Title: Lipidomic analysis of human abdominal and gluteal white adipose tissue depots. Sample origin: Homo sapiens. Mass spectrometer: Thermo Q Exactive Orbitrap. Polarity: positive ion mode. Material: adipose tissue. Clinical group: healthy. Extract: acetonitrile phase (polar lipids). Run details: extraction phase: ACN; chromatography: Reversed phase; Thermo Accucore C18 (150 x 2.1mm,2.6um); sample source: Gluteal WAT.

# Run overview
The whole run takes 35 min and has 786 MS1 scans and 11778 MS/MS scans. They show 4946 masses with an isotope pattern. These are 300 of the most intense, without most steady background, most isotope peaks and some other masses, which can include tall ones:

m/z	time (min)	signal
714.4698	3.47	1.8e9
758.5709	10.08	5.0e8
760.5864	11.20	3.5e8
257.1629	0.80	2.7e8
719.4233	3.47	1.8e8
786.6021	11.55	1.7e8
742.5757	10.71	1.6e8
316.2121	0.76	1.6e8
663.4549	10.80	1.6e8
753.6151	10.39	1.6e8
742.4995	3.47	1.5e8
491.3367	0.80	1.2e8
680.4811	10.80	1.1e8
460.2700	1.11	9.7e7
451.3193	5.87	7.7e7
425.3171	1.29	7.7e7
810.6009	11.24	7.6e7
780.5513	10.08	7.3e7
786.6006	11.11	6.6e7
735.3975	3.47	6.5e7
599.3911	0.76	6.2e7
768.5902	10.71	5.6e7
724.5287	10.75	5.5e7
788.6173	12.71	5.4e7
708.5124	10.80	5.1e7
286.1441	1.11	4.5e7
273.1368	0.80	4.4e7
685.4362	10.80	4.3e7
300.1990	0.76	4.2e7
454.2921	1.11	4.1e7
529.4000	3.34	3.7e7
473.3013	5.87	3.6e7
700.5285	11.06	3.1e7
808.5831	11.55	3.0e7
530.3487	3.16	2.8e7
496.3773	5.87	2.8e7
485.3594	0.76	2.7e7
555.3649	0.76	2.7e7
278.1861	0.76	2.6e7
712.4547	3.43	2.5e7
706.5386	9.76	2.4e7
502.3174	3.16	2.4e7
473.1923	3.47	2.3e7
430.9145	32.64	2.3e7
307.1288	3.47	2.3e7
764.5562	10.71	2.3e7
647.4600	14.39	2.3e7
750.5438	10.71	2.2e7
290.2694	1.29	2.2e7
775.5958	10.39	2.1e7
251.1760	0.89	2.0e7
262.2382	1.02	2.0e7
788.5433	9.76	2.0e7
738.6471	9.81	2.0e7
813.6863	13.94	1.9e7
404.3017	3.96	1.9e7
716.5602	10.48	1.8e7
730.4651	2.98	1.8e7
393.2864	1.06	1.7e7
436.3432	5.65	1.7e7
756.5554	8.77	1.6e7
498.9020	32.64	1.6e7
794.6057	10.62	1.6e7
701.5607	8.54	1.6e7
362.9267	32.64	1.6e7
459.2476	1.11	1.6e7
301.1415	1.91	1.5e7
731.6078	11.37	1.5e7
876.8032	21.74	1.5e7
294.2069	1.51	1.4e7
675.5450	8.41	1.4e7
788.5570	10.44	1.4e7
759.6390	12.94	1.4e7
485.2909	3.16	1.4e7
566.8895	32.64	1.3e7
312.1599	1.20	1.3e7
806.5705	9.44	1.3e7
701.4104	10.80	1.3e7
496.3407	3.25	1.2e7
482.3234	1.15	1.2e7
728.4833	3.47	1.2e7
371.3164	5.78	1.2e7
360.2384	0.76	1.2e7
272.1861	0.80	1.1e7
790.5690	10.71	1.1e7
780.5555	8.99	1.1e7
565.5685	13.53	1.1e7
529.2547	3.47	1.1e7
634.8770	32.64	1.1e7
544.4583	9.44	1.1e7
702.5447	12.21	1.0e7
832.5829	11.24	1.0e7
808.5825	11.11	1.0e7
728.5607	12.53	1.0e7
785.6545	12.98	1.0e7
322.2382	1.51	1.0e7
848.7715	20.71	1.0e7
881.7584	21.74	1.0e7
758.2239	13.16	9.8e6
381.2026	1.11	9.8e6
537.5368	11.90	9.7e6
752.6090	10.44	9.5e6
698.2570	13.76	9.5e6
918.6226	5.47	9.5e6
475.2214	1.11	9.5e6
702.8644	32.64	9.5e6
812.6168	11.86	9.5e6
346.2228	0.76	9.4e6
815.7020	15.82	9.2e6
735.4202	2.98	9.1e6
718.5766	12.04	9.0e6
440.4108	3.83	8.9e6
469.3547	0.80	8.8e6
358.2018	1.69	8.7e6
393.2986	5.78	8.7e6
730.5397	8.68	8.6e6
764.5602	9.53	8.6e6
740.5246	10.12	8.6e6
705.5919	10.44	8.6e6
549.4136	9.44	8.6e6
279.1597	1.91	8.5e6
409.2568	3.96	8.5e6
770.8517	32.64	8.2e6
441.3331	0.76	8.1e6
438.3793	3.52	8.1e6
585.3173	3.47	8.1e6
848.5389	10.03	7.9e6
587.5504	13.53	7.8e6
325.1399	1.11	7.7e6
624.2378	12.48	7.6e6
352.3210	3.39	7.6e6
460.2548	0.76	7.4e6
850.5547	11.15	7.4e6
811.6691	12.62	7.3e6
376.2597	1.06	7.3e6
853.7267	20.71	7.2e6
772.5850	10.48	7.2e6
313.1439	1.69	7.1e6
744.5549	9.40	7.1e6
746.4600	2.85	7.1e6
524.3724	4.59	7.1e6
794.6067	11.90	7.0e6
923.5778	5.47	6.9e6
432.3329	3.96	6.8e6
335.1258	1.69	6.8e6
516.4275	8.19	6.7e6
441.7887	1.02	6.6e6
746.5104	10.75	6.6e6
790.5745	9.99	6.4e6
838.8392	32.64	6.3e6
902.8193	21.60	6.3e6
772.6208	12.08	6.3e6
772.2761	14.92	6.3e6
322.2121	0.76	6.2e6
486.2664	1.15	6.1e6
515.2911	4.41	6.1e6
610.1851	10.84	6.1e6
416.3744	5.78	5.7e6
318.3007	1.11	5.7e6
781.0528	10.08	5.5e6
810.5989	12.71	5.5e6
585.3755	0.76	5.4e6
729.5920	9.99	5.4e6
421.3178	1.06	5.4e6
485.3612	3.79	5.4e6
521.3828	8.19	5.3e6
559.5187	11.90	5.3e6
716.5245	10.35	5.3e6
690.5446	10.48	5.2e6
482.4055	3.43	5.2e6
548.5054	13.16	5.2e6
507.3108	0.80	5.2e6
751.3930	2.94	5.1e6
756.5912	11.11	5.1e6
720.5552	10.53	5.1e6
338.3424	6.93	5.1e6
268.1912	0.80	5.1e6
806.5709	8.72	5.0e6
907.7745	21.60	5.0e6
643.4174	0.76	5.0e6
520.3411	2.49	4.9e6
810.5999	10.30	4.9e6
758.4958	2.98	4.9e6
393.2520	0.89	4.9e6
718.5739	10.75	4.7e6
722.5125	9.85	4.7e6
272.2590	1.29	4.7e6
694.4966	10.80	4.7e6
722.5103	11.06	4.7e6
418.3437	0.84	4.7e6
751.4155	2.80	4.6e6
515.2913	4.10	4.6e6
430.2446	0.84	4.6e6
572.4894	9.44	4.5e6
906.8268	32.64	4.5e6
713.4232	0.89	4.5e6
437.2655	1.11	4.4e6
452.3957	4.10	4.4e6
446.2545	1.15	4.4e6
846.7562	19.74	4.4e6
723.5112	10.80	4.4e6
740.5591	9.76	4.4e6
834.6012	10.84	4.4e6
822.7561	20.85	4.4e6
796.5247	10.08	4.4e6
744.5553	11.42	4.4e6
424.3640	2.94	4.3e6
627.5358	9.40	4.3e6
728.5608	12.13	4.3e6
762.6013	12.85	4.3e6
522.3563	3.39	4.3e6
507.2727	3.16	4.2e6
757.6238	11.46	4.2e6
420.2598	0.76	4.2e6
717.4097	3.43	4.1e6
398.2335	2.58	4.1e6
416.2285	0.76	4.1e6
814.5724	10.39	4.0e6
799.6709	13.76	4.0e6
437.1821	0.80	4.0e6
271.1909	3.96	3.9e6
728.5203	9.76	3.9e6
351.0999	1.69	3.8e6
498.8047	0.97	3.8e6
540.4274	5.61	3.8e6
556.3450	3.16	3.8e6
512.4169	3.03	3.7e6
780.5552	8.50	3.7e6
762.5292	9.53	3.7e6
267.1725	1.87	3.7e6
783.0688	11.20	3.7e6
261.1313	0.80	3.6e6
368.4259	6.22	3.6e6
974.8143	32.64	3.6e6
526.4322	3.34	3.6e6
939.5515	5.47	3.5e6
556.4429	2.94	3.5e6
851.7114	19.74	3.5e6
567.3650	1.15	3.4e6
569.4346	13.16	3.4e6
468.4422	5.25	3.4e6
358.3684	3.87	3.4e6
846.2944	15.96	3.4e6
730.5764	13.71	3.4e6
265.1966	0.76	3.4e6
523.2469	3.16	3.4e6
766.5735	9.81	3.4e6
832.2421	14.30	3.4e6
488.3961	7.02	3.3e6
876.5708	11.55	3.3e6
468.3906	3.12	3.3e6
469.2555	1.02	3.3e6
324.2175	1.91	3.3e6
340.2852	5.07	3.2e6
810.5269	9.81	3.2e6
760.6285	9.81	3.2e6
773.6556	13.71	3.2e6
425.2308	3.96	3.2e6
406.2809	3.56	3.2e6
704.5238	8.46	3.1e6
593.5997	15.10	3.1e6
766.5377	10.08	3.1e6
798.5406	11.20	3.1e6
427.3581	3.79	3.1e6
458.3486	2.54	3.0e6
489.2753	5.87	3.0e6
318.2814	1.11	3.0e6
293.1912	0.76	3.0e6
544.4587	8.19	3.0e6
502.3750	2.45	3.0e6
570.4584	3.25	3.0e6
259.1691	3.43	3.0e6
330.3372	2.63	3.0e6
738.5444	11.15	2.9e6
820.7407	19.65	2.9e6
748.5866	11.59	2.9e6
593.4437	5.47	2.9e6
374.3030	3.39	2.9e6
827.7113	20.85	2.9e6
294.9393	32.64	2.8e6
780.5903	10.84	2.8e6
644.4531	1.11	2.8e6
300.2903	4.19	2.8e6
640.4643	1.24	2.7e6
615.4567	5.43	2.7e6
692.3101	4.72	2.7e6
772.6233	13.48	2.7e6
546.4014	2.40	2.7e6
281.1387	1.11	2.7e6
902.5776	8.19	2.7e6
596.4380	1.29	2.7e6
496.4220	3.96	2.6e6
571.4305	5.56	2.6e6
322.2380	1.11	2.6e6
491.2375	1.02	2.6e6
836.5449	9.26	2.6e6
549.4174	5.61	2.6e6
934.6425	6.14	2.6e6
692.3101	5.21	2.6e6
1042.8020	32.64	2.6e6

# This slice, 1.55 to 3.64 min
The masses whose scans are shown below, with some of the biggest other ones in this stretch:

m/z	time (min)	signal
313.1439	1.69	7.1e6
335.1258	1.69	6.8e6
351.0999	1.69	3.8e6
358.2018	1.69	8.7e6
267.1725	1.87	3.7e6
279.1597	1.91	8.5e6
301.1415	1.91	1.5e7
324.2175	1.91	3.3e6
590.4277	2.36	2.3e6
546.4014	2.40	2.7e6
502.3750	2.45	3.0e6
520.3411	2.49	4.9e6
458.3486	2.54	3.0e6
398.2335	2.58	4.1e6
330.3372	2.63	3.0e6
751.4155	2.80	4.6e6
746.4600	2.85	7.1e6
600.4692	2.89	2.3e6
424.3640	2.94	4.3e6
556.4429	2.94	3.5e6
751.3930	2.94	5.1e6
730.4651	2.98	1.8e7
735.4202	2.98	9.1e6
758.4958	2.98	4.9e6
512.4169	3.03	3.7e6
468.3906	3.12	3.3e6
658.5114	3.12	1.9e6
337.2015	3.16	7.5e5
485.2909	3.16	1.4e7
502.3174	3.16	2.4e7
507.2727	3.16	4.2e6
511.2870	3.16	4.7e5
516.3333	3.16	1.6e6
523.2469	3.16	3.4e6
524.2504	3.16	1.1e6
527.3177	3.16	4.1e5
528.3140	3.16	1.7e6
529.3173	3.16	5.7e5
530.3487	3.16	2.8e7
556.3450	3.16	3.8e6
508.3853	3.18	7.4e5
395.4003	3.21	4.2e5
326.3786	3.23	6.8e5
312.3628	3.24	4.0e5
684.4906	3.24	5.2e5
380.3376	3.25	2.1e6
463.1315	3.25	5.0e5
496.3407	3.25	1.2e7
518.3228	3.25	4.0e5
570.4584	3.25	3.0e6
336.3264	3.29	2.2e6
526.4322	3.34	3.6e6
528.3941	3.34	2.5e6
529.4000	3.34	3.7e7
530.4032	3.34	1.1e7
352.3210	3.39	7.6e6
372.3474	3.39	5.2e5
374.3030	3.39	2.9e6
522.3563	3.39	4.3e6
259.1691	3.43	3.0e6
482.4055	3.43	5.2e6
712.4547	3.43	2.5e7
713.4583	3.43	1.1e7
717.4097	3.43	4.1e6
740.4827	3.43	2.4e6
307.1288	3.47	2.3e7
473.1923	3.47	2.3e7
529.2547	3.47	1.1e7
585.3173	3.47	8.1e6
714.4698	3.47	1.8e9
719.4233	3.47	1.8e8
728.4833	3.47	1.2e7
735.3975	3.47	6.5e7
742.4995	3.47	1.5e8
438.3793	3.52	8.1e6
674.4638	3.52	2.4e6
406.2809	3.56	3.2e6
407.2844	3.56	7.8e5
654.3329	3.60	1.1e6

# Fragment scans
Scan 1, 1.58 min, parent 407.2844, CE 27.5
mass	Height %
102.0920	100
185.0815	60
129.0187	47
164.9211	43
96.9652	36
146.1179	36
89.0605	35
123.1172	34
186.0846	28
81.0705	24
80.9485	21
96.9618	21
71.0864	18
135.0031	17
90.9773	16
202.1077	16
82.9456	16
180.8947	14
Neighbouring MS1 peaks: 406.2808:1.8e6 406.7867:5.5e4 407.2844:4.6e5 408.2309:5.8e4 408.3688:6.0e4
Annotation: Composition C20H40NO7+; not identified further. Estimated probability 0.97. Likely class: Carboxylic acids and derivatives. The selected precursor is its M+1 isotope peak.

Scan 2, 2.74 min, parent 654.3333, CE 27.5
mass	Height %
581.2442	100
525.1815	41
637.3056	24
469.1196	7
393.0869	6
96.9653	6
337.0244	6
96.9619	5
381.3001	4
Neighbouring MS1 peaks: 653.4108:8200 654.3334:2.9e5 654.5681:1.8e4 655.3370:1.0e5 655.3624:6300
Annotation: Best ion formula, uncertain: C33H54NO8P2+. Estimated probability 0.58.
Peaks: 337.0244: C11H15O8P2+; 381.3001: C23H41O4+; 393.0869: C15H23O8P2+; 469.1196: C21H27O8P2+; 525.1815: C25H35O8P2+; 581.2442: C29H43O8P2+ loss of C4H11N; 637.3056: C33H51O8P2+ loss of NH3
Candidates for C33H50O8P2 [M+NH4]+, with the chance of each: CC(C)(C)c1ccc(OP2(=O)OCC3(CO2)COP(=O)(Oc2ccc(C(C)(C)C)cc2C(C)(C)C)OC3)c(C(C)(C)C)c1 (28%); none of these (72%)

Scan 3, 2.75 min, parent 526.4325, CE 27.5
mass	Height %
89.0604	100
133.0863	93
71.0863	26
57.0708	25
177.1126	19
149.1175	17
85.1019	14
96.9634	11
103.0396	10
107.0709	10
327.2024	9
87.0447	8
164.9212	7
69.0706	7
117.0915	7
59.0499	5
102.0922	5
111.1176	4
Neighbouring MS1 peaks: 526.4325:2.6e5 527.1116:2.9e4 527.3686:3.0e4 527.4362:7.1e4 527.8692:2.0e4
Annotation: Tentatively CCCCCCCCCCCCCOCCOCCOCCOCCOCCOCCOCCO or a related isomer (C27H56O8, [M+NH4]+). Estimated probability 0.66. Likely class: Organooxygen compounds.
Peaks: 57.0708: C4H9+; 59.0499: C3H7O+; 69.0706: C5H9+; 71.0863: C5H11+; 85.1019: C6H13+; 87.0447: C4H7O2+; 103.0396: C4H7O3+; 107.0709: C4H11O3+; 111.1176: C8H15+; 117.0915: C6H13O2+; 149.1175: C7H17O3+; 327.2024: C14H31O8+

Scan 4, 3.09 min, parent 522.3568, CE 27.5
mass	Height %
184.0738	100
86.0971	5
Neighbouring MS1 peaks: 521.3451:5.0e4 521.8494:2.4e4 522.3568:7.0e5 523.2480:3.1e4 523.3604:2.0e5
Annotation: Composition C26H53NO7P+; not identified further. Estimated probability 1.00. Likely class: Glycerophospholipids.
Peaks: 86.0971: C5H12N+; 184.0738: C5H15NO4P+

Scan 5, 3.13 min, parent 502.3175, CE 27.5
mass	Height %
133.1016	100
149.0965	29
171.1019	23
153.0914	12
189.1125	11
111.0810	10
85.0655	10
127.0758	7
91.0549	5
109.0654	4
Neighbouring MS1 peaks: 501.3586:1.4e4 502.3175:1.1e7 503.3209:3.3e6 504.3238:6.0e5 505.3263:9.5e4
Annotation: Level 3: C29H40O6 | [M+NH4]+ | CCCc1ccc(C2OC(C(O)CO)C3OC(c4ccc(CCC)cc4)OC(CCC)C3O2)cc1 or isomer. Compound class: Benzenoids > Benzene and substituted derivatives.
Peaks: 85.0655: C5H9O+; 91.0549: C7H7+; 109.0654: C7H9O+; 133.1016: C10H13+; 149.0965: C10H13O+; 153.0914: C9H13O2+; 171.1019: C9H15O3+; 189.1125: C9H17O4+

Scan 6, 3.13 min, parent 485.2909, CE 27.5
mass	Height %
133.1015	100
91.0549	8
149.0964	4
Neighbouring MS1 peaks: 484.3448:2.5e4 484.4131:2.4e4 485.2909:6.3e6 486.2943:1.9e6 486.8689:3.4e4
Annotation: Comes out with scan 5, and the two masses fit one molecule, C29H40O6, as [M+NH4]+ there and [M+H]+ here. Level 3: C29H40O6 | [M+H]+ | CCCc1ccc(C2OC(C(O)CO)C3OC(c4ccc(CCC)cc4)OC(CCC)C3O2)cc1 or isomer. (Benzene and substituted derivatives).
Peaks: 91.0549: C7H7+; 133.1015: C10H13+; 149.0964: C10H13O+

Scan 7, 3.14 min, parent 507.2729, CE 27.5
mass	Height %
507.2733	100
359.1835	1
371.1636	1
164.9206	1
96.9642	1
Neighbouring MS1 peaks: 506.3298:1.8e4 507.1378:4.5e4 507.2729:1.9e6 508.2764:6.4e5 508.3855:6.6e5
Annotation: Elutes with scan 5, and the two masses fit one molecule, C29H40O6, as [M+NH4]+ there and [M+Na]+ here. That would make the ion C29H40NaO6+.

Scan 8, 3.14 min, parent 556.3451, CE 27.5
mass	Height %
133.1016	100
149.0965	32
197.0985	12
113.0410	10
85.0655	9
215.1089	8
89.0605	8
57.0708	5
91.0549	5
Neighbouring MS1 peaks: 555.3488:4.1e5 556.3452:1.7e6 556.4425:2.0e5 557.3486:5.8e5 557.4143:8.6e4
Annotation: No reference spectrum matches. Formula: undetermined. Small ions: 149.0965 C10H13O+, 133.1016 C10H13+, 89.0605 C4H9O2+, 85.0655 C5H9O+.

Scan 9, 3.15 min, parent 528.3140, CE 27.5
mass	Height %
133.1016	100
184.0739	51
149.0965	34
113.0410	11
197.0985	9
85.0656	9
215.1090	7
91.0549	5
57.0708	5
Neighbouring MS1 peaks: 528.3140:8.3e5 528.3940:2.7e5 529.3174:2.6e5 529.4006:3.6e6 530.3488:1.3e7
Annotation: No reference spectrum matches. Formula: undetermined. Small ions: 149.0965 C10H13O+, 133.1016 C10H13+, 91.0549 C7H7+, 85.0656 C5H9O+.

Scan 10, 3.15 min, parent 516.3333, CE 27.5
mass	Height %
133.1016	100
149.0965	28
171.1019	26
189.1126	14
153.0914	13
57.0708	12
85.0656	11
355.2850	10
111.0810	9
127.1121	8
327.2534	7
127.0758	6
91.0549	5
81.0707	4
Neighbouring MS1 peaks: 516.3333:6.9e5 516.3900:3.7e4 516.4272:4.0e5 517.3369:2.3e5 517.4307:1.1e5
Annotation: Best ion formula, uncertain: C30H46NO6+. Estimated probability 0.76.
Peaks: 57.0708: C4H9+; 81.0707: C6H9+; 85.0656: C5H9O+; 91.0549: C7H7+; 111.0810: C7H11O+; 127.0758: C7H11O2+; 127.1121: C8H15O+; 133.1016: C10H13+; 149.0965: C10H13O+; 153.0914: C9H13O2+; 171.1019: C9H15O3+; 189.1126: C9H17O4+; 327.2534: C19H35O4+; 355.2850: C21H39O4+

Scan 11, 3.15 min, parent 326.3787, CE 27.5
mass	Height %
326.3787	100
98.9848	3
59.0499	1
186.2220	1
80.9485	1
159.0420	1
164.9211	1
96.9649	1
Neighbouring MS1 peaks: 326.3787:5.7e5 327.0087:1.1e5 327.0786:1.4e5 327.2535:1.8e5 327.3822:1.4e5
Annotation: Best ion formula, uncertain: C22H48N+.

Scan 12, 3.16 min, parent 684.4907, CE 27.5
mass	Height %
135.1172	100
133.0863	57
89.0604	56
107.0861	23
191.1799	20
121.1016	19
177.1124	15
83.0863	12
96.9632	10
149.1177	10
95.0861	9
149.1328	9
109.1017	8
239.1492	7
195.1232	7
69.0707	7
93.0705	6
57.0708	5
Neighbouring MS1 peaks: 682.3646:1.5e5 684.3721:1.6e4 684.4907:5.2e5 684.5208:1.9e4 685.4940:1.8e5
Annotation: Likely formula C34H66O12 ([M+NH4]+, ion C34H70NO12+). Estimated probability 0.70.
Peaks: 57.0708: C4H9+; 69.0707: C5H9+; 83.0863: C6H11+; 89.0604: C4H9O2+; 93.0705: C7H9+; 95.0861: C7H11+; 107.0861: C8H11+; 109.1017: C8H13+; 121.1016: C9H13+; 133.0863: C6H13O3+; 135.1172: C10H15+; 149.1177: C7H17O3+; 149.1328: C11H17+; 177.1124: C8H17O4+; 191.1799: C14H23+; 195.1232: C8H19O5+; 239.1492: C10H23O6+
Candidates for C34H66O12 [M+NH4]+, with the chance of each: CC(C)CC(C)(C#CC(C)(CC(C)C)OCCOCCOCCOCCOCCO)OCCOCCOCCOCCOCCO (35%); none of these (65%)

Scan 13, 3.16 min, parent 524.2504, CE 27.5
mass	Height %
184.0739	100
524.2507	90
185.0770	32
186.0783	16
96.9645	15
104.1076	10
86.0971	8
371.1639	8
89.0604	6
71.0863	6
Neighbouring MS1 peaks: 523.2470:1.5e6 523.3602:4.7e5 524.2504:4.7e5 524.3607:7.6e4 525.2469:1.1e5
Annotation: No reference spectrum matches. Formula: undetermined. Small ions: 104.1076 C5H14NO+, 89.0604 C4H9O2+, 86.0971 C5H12N+.

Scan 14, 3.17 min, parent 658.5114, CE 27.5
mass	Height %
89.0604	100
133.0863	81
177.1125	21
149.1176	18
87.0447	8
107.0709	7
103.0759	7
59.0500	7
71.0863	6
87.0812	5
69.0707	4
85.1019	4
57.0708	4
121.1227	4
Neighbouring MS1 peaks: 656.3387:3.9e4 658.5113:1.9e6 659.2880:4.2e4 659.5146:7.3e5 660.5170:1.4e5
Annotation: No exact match. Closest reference: Polidocanol, CCCCCCCCCCCCOCCOCCOCCOCCOCCOCCOCCOCCOCCO ([M+NH4]+ 600.4681), shifted by +58.0419 (+C3H6O). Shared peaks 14, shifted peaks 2. So [M+NH4]+ of C33H68O11. The formula is firmer than the structure.
Peaks: 57.0708: C4H9+; 69.0707: C5H9+; 71.0863: C5H11+; 85.1019: C6H13+; 87.0447: C4H7O2+; 89.0604: C4H9O2+; 103.0759: C5H11O2+; 107.0709: C4H11O3+; 133.0863: C6H13O3+; 149.1176: C7H17O3+; 177.1125: C8H17O4+

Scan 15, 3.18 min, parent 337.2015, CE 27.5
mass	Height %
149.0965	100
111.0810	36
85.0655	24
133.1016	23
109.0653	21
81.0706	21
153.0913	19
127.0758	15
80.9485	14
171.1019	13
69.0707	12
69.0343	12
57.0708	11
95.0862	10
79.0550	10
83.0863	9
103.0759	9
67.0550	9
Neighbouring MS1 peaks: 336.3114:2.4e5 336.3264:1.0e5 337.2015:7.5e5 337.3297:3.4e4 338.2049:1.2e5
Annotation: Likely formula C19H28O5 ([M+H]+, ion C19H29O5+). Estimated probability 0.92.
Peaks: 57.0708: C4H9+; 67.0550: C5H7+; 69.0343: C4H5O+; 69.0707: C5H9+; 79.0550: C6H7+; 81.0706: C6H9+; 83.0863: C6H11+; 85.0655: C5H9O+; 95.0862: C7H11+; 103.0759: C5H11O2+; 109.0653: C7H9O+; 111.0810: C7H11O+; 127.0758: C7H11O2+; 133.1016: C10H13+; 149.0965: C10H13O+; 153.0913: C9H13O2+; 171.1019: C9H15O3+

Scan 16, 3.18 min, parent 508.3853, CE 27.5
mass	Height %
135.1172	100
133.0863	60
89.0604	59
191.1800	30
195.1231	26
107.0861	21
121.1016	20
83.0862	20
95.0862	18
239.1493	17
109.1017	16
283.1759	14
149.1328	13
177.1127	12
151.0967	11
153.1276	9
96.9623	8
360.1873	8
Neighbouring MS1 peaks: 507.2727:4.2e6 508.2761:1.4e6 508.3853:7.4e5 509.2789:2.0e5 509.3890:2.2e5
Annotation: Likely formula C26H50O8 ([M+NH4]+, ion C26H54NO8+). Estimated probability 0.78. The spectrum may be mixed.
Peaks: 83.0862: C6H11+; 89.0604: C4H9O2+; 95.0862: C7H11+; 107.0861: C8H11+; 109.1017: C8H13+; 121.1016: C9H13+; 133.0863: C6H13O3+; 135.1172: C10H15+; 149.1328: C11H17+; 151.0967: C6H15O4+; 153.1276: C10H17O+; 177.1127: C8H17O4+; 191.1800: C14H23+; 195.1231: C8H19O5+; 239.1493: C10H23O6+; 283.1759: C12H27O7+

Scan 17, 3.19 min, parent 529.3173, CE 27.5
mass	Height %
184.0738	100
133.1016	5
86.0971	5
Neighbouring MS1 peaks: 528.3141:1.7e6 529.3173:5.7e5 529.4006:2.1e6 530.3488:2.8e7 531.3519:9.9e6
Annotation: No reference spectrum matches. Formula candidates: C25H46N4O6P+, score 0.27. Small ions: 133.1016 C10H13+. The spectrum may be mixed.

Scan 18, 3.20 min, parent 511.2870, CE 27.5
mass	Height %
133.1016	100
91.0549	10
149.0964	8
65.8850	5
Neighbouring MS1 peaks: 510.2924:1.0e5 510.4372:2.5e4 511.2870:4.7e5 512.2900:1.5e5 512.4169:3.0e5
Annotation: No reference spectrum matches. Formula candidates: C22H43N2O11+, score 0.44. Small ions: 149.0964 C10H13O+, 133.1016 C10H13+, 91.0549 C7H7+.

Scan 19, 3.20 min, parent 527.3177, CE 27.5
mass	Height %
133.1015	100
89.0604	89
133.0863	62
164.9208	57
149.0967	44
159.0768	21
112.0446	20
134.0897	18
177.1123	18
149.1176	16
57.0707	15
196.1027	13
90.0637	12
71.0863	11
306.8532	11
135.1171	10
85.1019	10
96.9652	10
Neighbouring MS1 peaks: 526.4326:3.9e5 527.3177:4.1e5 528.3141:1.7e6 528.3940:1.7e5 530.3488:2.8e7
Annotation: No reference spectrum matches. Formula: undetermined. Small ions: 159.0768 C6H11N2O3+, 149.1176 C7H17O3+, 149.0967 C10H13O+, 135.1171 C10H15+, 133.1015 C10H13+, 133.0863 C6H13O3+, 89.0604 C4H9O2+, 85.1019 C6H13+.

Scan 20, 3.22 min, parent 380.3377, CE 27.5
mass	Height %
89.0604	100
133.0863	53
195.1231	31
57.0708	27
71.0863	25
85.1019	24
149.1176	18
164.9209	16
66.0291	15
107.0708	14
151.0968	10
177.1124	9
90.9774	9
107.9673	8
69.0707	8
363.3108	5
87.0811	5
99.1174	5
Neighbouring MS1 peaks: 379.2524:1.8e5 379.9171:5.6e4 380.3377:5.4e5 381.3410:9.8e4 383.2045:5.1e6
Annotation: Likely 3,6,9,12-Tetraoxatetracosan-1-ol, CCCCCCCCCCCCOCCOCCOCCOCCO or a close isomer (C20H42O5, [M+NH4]+). Estimated probability 0.78. Likely class: Organooxygen compounds.
Peaks: 57.0708: C4H9+; 69.0707: C5H9+; 71.0863: C5H11+; 85.1019: C6H13+; 87.0811: C5H11O+; 99.1174: C7H15+; 107.0708: C4H11O3+; 149.1176: C7H17O3+; 151.0968: C6H15O4+; 195.1231: C8H19O5+; 363.3108: C20H43O5+ loss of NH3

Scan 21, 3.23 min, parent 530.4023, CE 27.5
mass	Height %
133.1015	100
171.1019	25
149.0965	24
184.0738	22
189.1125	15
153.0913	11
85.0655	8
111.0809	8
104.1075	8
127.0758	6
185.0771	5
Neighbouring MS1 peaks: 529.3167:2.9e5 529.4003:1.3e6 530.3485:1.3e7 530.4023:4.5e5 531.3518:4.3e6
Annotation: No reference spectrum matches. Formula: undetermined. Small ions: 171.1019 C9H15O3+, 149.0965 C10H13O+, 133.1015 C10H13+, 127.0758 C7H11O2+, 111.0809 C7H11O+, 104.1075 C5H14NO+, 85.0655 C5H9O+. The spectrum may be mixed.

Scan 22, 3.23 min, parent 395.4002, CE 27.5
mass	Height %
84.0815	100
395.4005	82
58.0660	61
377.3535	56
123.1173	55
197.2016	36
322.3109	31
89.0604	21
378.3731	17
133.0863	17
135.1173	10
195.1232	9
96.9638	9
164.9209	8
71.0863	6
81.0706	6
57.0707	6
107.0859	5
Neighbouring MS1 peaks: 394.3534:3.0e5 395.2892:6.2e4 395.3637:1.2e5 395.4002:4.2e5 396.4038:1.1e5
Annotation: Tentatively N-(2,2,6,6-tetramethylpiperidin-4-yl)hexadecanamide, CCCCCCCCCCCCCCCC(=O)NC1CC(C)(C)NC(C)(C)C1 or a related isomer (C25H50N2O, [M+H]+). Estimated probability 0.63.
Peaks: 57.0707: C4H9+; 58.0660: C3H8N+; 71.0863: C5H11+; 81.0706: C6H9+; 84.0815: C5H10N+; 107.0859: C8H11+; 123.1173: C9H15+; 135.1173: C10H15+; 197.2016: C12H25N2+; 322.3109: C21H40NO+ loss of C4H11N; 378.3731: C25H48NO+ loss of NH3; 395.4005: C25H51N2O+ (precursor)

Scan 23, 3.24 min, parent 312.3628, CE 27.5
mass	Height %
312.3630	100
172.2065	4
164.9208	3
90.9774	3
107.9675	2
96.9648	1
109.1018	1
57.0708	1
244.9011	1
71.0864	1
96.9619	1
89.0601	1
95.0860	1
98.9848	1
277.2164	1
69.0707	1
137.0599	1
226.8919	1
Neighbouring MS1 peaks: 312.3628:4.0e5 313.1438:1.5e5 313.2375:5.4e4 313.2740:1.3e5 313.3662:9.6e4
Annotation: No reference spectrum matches. Formula: undetermined. Small ions: 172.2065 C11H26N+, 109.1018 C8H13+, 95.0860 C7H11+, 89.0601 C4H9O2+.

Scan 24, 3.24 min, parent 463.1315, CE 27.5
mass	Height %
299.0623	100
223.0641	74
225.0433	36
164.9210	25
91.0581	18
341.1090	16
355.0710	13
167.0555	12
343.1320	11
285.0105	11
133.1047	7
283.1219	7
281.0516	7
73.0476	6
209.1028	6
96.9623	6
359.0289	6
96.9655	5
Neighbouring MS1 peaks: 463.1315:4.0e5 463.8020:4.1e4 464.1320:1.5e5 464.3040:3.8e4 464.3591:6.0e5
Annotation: Likely siloxane background ion. Estimated probability 0.78.

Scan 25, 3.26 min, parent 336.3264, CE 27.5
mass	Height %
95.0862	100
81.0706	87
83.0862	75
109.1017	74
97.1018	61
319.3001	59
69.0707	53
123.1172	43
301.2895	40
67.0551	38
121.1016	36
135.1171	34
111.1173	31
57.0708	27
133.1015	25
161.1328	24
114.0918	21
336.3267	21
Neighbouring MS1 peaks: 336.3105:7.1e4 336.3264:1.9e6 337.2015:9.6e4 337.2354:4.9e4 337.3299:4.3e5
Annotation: Composition C22H42NO+; not identified further. Estimated probability 0.99.
Peaks: 57.0708: C4H9+; 67.0551: C5H7+; 69.0707: C5H9+; 81.0706: C6H9+; 83.0862: C6H11+; 95.0862: C7H11+; 97.1018: C7H13+; 109.1017: C8H13+; 111.1173: C8H15+; 114.0918: C6H12NO+; 121.1016: C9H13+; 123.1172: C9H15+; 133.1015: C10H13+; 135.1171: C10H15+; 161.1328: C12H17+; 301.2895: C22H37+ loss of H2O + NH3; 319.3001: C22H39O+ loss of NH3; 336.3267: C22H42NO+ (precursor)

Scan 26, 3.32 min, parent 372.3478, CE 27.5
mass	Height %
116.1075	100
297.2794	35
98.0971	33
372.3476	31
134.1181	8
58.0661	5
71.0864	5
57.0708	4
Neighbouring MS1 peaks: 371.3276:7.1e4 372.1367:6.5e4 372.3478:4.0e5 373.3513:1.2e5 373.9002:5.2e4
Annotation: Likely formula C22H45NO3 ([M+H]+, ion C22H46NO3+). Estimated probability 0.99. Likely class: Fatty Acyls.
Peaks: 57.0708: C4H9+; 58.0661: C3H8N+; 71.0864: C5H11+; 98.0971: C6H12N+; 116.1075: C6H14NO+; 134.1181: C6H16NO2+; 297.2794: C19H37O2+ loss of C3H9NO; 372.3476: C22H46NO3+ (precursor)

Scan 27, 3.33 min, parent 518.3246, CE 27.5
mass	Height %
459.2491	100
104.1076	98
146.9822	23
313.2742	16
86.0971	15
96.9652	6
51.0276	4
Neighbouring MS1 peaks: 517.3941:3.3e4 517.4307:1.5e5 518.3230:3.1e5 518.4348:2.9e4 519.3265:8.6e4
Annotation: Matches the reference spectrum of LPC 16:0: C24H50NO7P, ion [M+Na]+. Compound class: lysophosphatidylcholine.
Peaks: 86.0971: C5H12N+; 104.1076: C5H14NO+; 146.9822: C2H5NaO4P+; 313.2742: C19H37O3+; 459.2491: C21H41NaO7P+ loss of C3H9N

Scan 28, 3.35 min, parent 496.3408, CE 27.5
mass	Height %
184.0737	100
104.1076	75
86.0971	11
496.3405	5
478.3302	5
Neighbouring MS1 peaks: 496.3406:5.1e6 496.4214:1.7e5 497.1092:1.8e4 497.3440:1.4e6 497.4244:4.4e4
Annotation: Appears at about the same time as scan 27, and the two masses fit one molecule, C24H50NO7P, as [M+Na]+ there and [M+H]+ here. [M+H]+ of LPC 16:0, C24H50NO7P (rule-based lipid annotation). Branching and the place of the chain on the backbone are not determined.
Peaks: 86.0971: C5H12N+; 104.1076: C5H14NO+; 184.0737: C5H15NO4P+; 478.3302: C24H49NO6P+ loss of H2O; 496.3405: C24H51NO7P+ (precursor)

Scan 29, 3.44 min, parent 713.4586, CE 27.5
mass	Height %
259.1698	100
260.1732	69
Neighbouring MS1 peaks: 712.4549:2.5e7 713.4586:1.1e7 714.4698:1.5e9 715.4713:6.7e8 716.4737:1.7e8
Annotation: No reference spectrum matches. Formula candidates: C37H65N2O11+, score 0.10.

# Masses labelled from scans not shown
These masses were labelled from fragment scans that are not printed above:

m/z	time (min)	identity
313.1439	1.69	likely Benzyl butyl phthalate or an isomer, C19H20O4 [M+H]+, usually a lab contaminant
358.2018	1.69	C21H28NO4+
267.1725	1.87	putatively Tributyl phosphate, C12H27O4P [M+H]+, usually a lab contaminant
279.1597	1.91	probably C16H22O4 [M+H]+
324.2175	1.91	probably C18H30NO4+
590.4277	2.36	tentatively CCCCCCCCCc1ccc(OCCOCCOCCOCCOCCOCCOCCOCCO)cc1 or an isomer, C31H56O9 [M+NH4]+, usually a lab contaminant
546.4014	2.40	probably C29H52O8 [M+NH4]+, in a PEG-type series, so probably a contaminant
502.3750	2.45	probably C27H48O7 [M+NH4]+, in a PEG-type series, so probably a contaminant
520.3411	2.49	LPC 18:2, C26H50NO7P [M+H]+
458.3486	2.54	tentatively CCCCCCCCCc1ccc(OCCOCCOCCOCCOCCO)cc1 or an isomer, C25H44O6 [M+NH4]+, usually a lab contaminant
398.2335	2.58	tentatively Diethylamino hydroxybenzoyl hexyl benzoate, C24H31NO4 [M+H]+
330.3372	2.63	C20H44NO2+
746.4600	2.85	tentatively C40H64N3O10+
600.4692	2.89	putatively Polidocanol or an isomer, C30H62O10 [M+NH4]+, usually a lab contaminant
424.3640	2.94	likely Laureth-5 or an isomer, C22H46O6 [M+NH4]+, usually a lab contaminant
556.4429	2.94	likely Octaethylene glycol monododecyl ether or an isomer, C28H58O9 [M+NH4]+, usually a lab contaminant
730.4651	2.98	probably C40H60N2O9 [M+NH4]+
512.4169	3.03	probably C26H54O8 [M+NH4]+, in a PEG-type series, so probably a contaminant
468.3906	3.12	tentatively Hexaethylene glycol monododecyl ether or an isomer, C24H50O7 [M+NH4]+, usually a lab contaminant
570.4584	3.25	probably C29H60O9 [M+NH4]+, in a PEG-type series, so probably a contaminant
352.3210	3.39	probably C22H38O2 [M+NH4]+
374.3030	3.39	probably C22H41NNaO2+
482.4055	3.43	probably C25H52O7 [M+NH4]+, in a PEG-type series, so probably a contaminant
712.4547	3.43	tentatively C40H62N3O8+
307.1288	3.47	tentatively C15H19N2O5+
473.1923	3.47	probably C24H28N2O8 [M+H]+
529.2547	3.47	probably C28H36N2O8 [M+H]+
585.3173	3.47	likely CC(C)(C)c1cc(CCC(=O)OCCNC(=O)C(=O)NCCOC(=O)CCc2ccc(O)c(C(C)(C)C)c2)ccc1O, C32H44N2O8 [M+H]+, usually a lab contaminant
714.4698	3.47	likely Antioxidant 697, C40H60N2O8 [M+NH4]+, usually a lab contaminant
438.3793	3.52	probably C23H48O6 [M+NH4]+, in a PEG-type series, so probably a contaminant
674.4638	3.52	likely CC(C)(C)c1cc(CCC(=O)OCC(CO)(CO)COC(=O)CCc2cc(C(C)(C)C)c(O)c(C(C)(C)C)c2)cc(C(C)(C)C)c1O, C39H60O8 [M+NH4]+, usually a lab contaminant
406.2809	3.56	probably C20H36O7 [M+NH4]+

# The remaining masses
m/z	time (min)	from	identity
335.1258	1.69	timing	probably [M+Na]+ of the molecule that gives 313.1439 (likely Benzyl butyl phthalate or an isomer), usually a lab contaminant
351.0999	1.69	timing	probably [M+K]+ of the molecule that gives 313.1439 (likely Benzyl butyl phthalate or an isomer), usually a lab contaminant
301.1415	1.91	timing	probably [M+Na]+ of the molecule that gives 279.1597 (C16H22O4)
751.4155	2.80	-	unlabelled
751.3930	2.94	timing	probably [M+K]+ of the molecule that gives 730.4651 (C40H60N2O9)
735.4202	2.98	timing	probably [M+Na]+ of the molecule that gives 730.4651 (C40H60N2O9)
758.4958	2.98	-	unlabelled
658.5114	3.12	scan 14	probably C33H68O11 [M+NH4]+
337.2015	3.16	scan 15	probably C19H28O5 [M+H]+
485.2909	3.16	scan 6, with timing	probably [M+H]+ of the molecule that gives 502.3174 (C29H40O6)
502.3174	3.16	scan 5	tentatively CCCc1ccc(C2OC(C(O)CO)C3OC(c4ccc(CCC)cc4)OC(CCC)C3O2)cc1 or an isomer, C29H40O6 [M+NH4]+
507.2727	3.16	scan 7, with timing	probably [M+Na]+ of the molecule that gives 502.3174 (C29H40O6)
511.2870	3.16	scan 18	unlabelled
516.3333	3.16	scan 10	tentatively C30H46NO6+
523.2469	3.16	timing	probably [M+K]+ of the molecule that gives 502.3174 (C29H40O6)
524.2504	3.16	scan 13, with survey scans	probably an isotope peak of 523.2469
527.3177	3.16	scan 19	unlabelled
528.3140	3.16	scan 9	unlabelled
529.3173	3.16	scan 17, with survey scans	probably an isotope peak of 528.3140
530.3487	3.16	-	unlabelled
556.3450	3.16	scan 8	unlabelled
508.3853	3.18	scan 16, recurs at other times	probably C26H50O8 [M+NH4]+ (the spectrum may be mixed) (perhaps background, or a peak's tail)
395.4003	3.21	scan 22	tentatively N-(2,2,6,6-tetramethylpiperidin-4-yl)hexadecanamide or an isomer, C25H50N2O [M+H]+, usually a lab contaminant
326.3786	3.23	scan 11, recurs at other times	tentatively C22H48N+ (perhaps background, or a peak's tail)
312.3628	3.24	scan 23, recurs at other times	unlabelled (perhaps background, or a peak's tail)
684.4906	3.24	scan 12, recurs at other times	probably C34H66O12 [M+NH4]+ (perhaps background, or a peak's tail)
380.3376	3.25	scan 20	likely 3,6,9,12-Tetraoxatetracosan-1-ol or an isomer, C20H42O5 [M+NH4]+, usually a lab contaminant
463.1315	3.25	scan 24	probably a siloxane background ion
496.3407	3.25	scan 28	LPC 16:0, C24H50NO7P [M+H]+
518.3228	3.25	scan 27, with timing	probably [M+Na]+ of the molecule that gives 496.3407 (LPC 16:0)
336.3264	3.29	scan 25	C22H42NO+
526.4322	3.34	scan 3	tentatively CCCCCCCCCCCCCOCCOCCOCCOCCOCCOCCOCCO or an isomer, C27H56O8 [M+NH4]+, usually a lab contaminant
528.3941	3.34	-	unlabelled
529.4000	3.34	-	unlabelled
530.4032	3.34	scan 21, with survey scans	probably an isotope peak of 529.4000
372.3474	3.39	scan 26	probably C22H45NO3 [M+H]+
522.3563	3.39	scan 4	C26H53NO7P+
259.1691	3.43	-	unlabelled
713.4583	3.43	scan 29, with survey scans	probably an isotope peak of 712.4547
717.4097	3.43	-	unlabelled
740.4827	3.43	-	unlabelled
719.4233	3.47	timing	probably [M+Na]+ of the molecule that gives 714.4698 (likely Antioxidant 697), usually a lab contaminant
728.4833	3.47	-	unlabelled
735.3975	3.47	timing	probably [M+K]+ of the molecule that gives 714.4698 (likely Antioxidant 697), usually a lab contaminant
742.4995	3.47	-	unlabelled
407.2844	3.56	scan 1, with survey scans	probably an isotope peak of 406.2809
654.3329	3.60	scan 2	tentatively C33H54NO8P2+

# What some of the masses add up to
- At 1.69 min, 3 masses probably come from one molecule, likely Benzyl butyl phthalate or an isomer (C19H20O4), usually a lab contaminant: 313.1439 [M+H]+, 335.1258 [M+Na]+ and 351.0999 [M+K]+.
- At 1.91 min, 2 masses probably come from one molecule, C16H22O4: 279.1597 [M+H]+ and 301.1415 [M+Na]+.
- At 2.98 min, 3 masses probably come from one molecule, C40H60N2O9: 730.4651 [M+NH4]+, 735.4202 [M+Na]+ and 751.3930 [M+K]+.
- At 3.16 min, 4 masses probably come from one molecule, tentatively CCCc1ccc(C2OC(C(O)CO)C3OC(c4ccc(CCC)cc4)OC(CCC)C3O2)cc1 or an isomer (C29H40O6): 502.3174 [M+NH4]+, 485.2909 [M+H]+, 507.2727 [M+Na]+ and 523.2469 [M+K]+.
- At 3.25 min, 2 masses probably come from one molecule, LPC 16:0 (C24H50NO7P): 496.3407 [M+H]+ and 518.3228 [M+Na]+.
- At 3.47 min, 3 masses probably come from one molecule, likely Antioxidant 697 (C40H60N2O8), usually a lab contaminant: 714.4698 [M+NH4]+, 719.4233 [M+Na]+ and 735.3975 [M+K]+.